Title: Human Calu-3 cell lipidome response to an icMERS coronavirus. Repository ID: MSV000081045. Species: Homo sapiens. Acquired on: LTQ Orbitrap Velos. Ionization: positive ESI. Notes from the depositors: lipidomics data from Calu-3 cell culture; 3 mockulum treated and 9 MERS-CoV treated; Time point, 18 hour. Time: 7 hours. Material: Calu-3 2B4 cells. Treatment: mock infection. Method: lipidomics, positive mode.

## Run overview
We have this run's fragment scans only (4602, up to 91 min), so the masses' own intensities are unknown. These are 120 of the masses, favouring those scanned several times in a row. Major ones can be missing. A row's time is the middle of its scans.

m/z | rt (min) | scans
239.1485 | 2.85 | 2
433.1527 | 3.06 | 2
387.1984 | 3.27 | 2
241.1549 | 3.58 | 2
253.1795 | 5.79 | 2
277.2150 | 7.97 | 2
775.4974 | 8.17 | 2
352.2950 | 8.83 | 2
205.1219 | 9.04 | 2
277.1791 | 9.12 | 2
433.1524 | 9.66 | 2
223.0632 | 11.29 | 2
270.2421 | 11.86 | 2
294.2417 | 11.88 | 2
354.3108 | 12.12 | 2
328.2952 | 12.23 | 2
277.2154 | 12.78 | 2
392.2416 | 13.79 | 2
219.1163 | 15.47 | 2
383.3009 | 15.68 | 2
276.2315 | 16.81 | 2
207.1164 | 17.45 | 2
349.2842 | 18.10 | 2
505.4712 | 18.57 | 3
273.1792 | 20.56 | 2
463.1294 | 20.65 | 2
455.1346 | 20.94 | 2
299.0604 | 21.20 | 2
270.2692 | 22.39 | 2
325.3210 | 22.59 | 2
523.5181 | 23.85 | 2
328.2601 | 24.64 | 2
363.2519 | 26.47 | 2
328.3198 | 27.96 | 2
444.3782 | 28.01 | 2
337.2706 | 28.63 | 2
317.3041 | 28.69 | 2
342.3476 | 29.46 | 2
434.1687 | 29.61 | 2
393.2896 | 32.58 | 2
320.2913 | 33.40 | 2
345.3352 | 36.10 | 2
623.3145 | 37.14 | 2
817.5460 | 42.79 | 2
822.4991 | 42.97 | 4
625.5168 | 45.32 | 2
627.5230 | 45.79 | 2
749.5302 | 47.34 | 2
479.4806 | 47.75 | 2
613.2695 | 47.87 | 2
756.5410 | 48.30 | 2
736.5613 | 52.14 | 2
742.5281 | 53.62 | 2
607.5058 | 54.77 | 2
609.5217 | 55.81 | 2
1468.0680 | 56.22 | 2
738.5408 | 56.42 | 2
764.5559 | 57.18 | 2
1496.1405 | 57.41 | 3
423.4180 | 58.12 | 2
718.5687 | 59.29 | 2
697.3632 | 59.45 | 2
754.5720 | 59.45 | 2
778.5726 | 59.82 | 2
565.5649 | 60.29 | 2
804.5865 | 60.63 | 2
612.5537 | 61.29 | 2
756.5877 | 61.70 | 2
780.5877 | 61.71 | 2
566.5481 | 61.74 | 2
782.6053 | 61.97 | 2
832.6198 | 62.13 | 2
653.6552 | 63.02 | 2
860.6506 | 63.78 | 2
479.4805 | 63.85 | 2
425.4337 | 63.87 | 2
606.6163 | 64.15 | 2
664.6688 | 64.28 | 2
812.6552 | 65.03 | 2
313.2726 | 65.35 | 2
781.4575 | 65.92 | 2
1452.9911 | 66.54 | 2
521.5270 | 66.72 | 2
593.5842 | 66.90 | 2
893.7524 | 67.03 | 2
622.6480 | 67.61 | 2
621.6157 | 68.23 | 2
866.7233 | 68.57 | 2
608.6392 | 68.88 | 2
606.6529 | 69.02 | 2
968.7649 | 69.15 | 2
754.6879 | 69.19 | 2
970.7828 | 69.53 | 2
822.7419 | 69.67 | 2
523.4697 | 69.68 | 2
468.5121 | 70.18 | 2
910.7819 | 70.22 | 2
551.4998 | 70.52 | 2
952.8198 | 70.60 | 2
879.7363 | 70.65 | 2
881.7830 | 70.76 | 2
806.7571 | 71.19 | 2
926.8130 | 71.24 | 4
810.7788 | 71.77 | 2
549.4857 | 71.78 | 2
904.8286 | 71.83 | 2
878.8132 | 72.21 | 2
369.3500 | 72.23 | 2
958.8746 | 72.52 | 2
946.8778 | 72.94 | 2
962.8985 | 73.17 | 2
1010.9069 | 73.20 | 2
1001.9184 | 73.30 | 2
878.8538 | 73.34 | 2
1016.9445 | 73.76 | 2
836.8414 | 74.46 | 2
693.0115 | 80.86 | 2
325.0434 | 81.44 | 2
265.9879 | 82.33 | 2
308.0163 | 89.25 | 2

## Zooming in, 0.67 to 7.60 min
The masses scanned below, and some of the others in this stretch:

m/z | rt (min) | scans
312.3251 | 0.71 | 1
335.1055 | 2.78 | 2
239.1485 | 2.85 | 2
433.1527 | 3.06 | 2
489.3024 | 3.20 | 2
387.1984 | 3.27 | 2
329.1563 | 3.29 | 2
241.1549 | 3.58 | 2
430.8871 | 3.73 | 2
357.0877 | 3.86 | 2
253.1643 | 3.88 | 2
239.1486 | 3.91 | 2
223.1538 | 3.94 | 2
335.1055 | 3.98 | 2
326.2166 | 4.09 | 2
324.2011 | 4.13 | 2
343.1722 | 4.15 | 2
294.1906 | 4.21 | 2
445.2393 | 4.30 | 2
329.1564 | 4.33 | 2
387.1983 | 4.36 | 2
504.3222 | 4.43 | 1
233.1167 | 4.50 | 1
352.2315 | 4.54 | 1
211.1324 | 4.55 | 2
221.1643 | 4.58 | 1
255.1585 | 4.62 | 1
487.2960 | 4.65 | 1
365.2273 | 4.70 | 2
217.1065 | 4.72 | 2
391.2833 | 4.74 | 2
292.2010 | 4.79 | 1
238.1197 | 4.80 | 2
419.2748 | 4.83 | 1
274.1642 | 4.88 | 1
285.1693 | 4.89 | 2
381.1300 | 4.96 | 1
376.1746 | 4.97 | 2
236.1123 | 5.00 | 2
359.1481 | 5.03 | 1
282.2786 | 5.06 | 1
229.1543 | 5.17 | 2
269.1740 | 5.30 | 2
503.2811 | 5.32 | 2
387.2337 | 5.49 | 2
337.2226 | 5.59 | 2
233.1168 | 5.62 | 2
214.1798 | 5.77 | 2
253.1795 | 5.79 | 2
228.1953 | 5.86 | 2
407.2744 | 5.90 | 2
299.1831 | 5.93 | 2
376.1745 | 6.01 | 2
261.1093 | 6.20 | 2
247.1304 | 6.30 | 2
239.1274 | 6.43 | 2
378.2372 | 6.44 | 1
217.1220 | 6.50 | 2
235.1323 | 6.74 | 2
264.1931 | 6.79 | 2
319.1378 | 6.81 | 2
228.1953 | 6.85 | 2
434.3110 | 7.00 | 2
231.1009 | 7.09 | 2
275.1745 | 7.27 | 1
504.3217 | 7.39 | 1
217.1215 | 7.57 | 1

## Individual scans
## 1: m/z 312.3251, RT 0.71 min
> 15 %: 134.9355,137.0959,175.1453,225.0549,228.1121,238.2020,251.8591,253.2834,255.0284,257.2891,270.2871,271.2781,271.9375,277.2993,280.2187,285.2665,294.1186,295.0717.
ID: No confident match or formula.

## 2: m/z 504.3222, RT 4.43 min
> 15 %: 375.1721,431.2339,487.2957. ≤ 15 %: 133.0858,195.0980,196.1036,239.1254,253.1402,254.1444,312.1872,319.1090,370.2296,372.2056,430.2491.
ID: Tentative composition C29H47NO4P+.
Ranked candidates for C29H43O4P [M+NH4]+:
  0.47 CC(C)(C)c1cc2c(c(C(C)(C)C)c1)OP(=O)(O)Oc1c(cc(C(C)(C)C)cc1C(C)(C)C)C2
  0.53 other
Peak assignments:
  319.1090 C17H20O4P+
  375.1721 C21H28O4P+
  430.2491 C25H37NO3P+ (C4H10O lost)
  431.2339 C25H36O4P+ (C4H11N lost)
  487.2957 C29H44O4P+ (NH3 lost)

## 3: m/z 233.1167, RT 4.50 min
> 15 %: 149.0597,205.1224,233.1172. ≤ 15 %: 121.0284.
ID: [M+H-H2O]+ of C14H18O4; a weak lead is 5-(4-ethoxyphenyl)-3-methyl-5-oxopentanoic acid, CCOc1ccc(C(=O)CC(C)CC(=O)O)cc1 or something close to it. Class: Organooxygen compounds.
Ranked candidates for C14H18O4 [M+H-H2O]+:
  0.38 5-(4-ethoxyphenyl)-3-methyl-5-oxopentanoic acid, CCOc1ccc(C(=O)CC(C)CC(=O)O)cc1
  0.62 other
Peak assignments:
  149.0597 C9H9O2+ (C5H8O lost)
  205.1224 C13H17O2+ (CO lost)
  233.1172 C14H17O3+ precursor

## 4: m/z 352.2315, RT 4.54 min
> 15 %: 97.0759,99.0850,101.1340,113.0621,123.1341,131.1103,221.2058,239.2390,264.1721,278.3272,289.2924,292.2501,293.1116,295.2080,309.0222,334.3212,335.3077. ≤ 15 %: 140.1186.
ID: Tentative composition C16H34NO7+. This scan alone may not settle the call. Much of the strong signal is not assigned to this ion.

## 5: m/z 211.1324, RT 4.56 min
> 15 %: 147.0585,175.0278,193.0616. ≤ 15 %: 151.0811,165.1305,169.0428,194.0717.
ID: Ion formula C12H19O3+; adduct and structure open. This scan alone may not settle the call. Much of the strong signal is not assigned to this ion.

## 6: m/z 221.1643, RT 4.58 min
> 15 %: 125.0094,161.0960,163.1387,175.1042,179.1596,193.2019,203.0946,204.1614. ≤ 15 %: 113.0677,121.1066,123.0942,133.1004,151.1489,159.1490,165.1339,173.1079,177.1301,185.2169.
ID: Tentative composition C13H21N2O+. This scan alone may not settle the call. Much of the strong signal is not assigned to this ion.

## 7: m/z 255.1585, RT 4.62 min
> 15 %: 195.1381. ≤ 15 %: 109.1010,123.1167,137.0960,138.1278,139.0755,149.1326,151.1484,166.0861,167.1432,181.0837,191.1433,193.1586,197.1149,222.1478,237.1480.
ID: C14H23O4+; most likely C14H22O4 as [M+H]+. No structure assigned.
Peak assignments:
  109.1010 C8H13+
  123.1167 C9H15+
  137.0960 C9H13O+
  149.1326 C11H17+
  151.1484 C11H19+
  193.1586 C13H21O+ (CH2O3 lost)
  195.1381 C12H19O2+ (C2H4O2 lost)

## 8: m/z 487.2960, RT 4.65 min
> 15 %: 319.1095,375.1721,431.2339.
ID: [M+H]+ of C29H43O4P; best candidate, uncertain: CC(C)(C)c1cc2c(c(C(C)(C)C)c1)OP(=O)(O)Oc1c(cc(C(C)(C)C)cc1C(C)(C)C)C2. Class: Organic phosphoric acids and derivatives.
Ranked candidates for C29H43O4P [M+H]+:
  0.53 CC(C)(C)c1cc2c(c(C(C)(C)C)c1)OP(=O)(O)Oc1c(cc(C(C)(C)C)cc1C(C)(C)C)C2
  0.04 CC(C)(C)c1ccc2c(C(C)(C)C)c1Cc1c(C(C)(C)C)ccc(c1C(C)(C)C)OP(=O)(O)O2
  0.04 COP1(=O)Oc2c(cc(C(C)(C)C)cc2C(C)(C)C)-c2cc(C(C)(C)C)cc(C(C)(C)C)c2O1
  0.04 CC(C)(C)c1cc2c(c(C(C)(C)C)c1)Cc1c(cc(C(C)(C)C)cc1C(C)(C)C)OP(=O)(O)O2
  0.35 other
Peak assignments:
  319.1095 C17H20O4P+
  375.1721 C21H28O4P+
  431.2339 C25H36O4P+ (C4H8 lost)

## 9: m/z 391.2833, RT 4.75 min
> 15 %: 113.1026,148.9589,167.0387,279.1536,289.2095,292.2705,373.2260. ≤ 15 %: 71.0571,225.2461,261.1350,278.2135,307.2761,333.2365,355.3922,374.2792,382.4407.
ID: Tentative composition C24H39O4+. Much of the strong signal is not assigned to this ion.

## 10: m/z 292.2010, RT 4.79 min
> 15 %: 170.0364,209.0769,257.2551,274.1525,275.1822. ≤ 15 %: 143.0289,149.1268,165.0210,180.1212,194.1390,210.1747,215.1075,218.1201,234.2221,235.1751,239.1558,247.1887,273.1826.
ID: Tentative composition C16H26N3O2+. This scan alone may not settle the call. Much of the strong signal is not assigned to this ion.

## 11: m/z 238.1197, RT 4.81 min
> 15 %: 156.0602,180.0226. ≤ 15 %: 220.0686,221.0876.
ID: Ion formula C11H21KNO2+; adduct and structure open. Another ion of the same compound would help confirm this. Much of the strong signal is not assigned to this ion.

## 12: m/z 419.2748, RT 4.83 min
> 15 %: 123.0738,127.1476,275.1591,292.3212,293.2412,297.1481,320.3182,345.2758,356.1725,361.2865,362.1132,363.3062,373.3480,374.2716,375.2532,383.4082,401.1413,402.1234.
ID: Precursor loses C2H2O3 to 345.2758. Low-mass fragments fit 127.1476 C9H19+.

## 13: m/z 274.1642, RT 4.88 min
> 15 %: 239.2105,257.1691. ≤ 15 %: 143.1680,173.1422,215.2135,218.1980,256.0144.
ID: Ion formula C13H24NO5+; adduct and structure open. This scan alone may not settle the call. Much of the strong signal is not assigned to this ion.

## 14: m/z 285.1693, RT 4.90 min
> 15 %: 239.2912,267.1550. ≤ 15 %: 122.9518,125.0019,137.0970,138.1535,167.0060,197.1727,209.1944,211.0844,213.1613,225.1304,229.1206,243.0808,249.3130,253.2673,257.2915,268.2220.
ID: Tentative composition C15H25O5+. This scan alone may not settle the call.

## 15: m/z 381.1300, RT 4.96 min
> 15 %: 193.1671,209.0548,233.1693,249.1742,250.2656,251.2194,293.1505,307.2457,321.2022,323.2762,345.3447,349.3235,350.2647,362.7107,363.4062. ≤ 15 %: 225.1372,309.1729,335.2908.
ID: Tentative composition C20H22NaO6+.

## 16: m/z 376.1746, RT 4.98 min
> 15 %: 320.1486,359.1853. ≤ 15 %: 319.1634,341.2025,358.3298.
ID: Tentative composition C20H26NO6+. This scan alone may not settle the call. Much of the strong signal is not assigned to this ion.

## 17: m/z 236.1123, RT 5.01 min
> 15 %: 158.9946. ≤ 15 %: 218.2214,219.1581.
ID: Tentative composition C9H18NO6+. This scan alone may not settle the call. Much of the strong signal is not assigned to this ion.

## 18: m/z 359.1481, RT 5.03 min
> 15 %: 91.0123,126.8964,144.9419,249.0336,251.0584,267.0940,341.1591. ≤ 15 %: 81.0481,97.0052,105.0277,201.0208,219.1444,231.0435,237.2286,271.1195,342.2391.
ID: Tentative composition C20H23O6+. This scan alone may not settle the call. Much of the strong signal is not assigned to this ion.

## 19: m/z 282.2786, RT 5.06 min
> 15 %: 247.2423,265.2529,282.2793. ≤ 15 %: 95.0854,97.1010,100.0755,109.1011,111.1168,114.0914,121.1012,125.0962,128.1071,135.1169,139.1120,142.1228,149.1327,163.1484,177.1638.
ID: A weak lead: FA 18:1 amide, C18H35NO, [M+H]+.
Peak assignments:
  95.0854 C7H11+
  97.1010 C7H13+
  100.0755 C5H10NO+
  109.1011 C8H13+
  111.1168 C8H15+
  114.0914 C6H12NO+
  121.1012 C9H13+
  125.0962 C8H13O+
  128.1071 C7H14NO+
  135.1169 C10H15+
  139.1120 C9H15O+
  142.1228 C8H16NO+
  149.1327 C11H17+
  247.2423 C18H31+ (H2O + NH3 lost)
  265.2529 C18H33O+ (NH3 lost)
  282.2793 C18H36NO+ precursor

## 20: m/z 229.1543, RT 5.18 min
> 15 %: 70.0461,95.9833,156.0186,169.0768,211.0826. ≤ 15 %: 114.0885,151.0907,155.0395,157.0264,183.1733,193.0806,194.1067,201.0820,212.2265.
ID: Tentative composition C11H21N2O3+. This scan alone may not settle the call. Much of the strong signal is not assigned to this ion.

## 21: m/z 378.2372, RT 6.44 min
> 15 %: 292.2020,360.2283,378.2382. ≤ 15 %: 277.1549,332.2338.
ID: C20H32N3O4+; most likely C20H31N3O4 as [M+H]+. No structure assigned.
Ranked candidates for C20H31N3O4 [M+H]+:
  0.15 CC(C)(C)C(=O)Nc1cc(NC(=O)C(C)(C)C)cc(NC(=O)C(C)(C)O)c1 (in silico)
  0.85 other
Peak assignments:
  277.1549 C15H21N2O3+
  292.2020 C16H26N3O2+ (C4H6O2 lost)
  332.2338 C19H30N3O2+ (CH2O2 lost)
  360.2283 C20H30N3O3+ (H2O lost)
  378.2382 C20H32N3O4+ precursor

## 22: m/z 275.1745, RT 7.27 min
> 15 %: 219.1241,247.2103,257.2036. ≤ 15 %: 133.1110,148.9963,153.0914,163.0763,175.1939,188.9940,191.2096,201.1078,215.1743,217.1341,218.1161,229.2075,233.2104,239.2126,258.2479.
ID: Tentative composition C16H23N2O2+. This scan alone may not settle the call.

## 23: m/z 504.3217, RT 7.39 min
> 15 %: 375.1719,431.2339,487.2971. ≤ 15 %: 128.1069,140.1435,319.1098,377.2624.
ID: Tentative composition C29H47NO4P+.
Ranked candidates for C29H43O4P [M+NH4]+:
  0.47 CC(C)(C)c1cc2c(c(C(C)(C)C)c1)OP(=O)(O)Oc1c(cc(C(C)(C)C)cc1C(C)(C)C)C2
  0.53 other
Peak assignments:
  319.1098 C17H20O4P+
  375.1719 C21H28O4P+
  431.2339 C25H36O4P+ (C4H11N lost)
  487.2971 C29H44O4P+ (NH3 lost)

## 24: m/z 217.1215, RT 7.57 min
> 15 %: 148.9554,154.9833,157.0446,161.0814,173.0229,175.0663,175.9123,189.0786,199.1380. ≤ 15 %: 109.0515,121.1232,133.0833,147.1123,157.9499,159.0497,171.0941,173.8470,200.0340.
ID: Tentative composition C14H17O2+. This scan alone may not settle the call. Much of the strong signal is not assigned to this ion.

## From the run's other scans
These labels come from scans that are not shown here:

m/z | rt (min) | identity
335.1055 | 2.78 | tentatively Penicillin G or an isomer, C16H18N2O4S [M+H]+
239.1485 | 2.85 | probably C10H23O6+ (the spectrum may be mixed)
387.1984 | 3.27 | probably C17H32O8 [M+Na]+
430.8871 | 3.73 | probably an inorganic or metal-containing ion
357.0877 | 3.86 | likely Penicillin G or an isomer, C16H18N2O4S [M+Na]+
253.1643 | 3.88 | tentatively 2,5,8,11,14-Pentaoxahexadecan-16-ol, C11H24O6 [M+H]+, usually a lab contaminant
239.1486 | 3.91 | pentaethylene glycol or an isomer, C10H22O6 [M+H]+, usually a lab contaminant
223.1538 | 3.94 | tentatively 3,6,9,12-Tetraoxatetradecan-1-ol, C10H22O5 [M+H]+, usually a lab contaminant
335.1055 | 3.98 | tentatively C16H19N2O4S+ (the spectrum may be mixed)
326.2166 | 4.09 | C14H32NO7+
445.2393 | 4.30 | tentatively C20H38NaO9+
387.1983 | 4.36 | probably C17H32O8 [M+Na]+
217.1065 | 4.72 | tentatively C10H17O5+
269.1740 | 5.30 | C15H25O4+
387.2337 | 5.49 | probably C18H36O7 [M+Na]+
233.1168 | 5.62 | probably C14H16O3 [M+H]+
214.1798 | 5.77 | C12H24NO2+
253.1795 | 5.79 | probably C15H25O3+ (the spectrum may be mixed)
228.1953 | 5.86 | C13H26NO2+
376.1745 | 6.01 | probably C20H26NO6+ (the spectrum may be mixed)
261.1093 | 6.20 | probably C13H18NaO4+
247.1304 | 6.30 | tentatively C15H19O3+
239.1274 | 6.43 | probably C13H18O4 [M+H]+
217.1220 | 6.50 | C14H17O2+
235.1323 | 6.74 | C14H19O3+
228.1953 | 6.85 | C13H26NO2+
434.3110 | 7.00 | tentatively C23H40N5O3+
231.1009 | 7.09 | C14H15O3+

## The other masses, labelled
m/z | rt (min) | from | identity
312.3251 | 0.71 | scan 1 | unassigned
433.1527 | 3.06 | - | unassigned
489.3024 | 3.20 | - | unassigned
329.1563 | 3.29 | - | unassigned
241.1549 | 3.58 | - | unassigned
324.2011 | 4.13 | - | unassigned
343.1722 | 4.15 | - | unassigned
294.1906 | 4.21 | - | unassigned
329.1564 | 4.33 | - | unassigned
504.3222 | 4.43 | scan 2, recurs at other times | tentatively C29H47NO4P+ (perhaps background, or a peak's tail)
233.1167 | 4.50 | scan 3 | tentatively 5-(4-ethoxyphenyl)-3-methyl-5-oxopentanoic acid or an isomer, C14H18O4 [M+H-H2O]+
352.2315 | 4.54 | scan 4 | tentatively C16H34NO7+ (the spectrum may be mixed)
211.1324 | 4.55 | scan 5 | probably C12H19O3+ (the spectrum may be mixed)
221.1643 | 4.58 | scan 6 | tentatively C13H21N2O+ (the spectrum may be mixed)
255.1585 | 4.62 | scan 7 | probably C14H22O4 [M+H]+
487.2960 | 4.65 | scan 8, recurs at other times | tentatively CC(C)(C)c1cc2c(c(C(C)(C)C)c1)OP(=O)(O)Oc1c(cc(C(C)(C)C)cc1C(C)(C)C)C2, C29H43O4P [M+H]+, usually a lab contaminant (perhaps background, or a peak's tail)
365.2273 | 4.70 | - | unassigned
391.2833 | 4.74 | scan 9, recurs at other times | tentatively C24H39O4+ (the spectrum may be mixed) (perhaps background, or a peak's tail)
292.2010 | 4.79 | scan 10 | tentatively C16H26N3O2+ (the spectrum may be mixed)
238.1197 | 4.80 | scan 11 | probably C11H21KNO2+ (the spectrum may be mixed)
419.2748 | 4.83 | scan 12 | unassigned
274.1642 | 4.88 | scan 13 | probably C13H24NO5+ (the spectrum may be mixed)
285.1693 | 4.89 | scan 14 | tentatively C15H25O5+
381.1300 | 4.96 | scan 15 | tentatively C20H22NaO6+
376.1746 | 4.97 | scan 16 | tentatively C20H26NO6+ (the spectrum may be mixed)
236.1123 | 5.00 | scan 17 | tentatively C9H18NO6+ (the spectrum may be mixed)
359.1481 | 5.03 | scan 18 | tentatively C20H23O6+ (the spectrum may be mixed)
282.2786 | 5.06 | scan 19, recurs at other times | tentatively FA 18:1 amide, C18H35NO [M+H]+, usually a lab contaminant (perhaps background, or a peak's tail)
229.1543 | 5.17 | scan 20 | tentatively C11H21N2O3+ (the spectrum may be mixed)
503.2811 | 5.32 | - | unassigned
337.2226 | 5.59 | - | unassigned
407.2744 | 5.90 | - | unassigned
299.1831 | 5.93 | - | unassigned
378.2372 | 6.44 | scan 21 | probably C20H31N3O4 [M+H]+
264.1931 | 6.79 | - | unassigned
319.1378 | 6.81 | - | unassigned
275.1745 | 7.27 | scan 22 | tentatively C16H23N2O2+
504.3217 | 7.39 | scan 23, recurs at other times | tentatively C29H47NO4P+ (perhaps background, or a peak's tail)
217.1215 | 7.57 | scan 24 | tentatively C14H17O2+ (the spectrum may be mixed)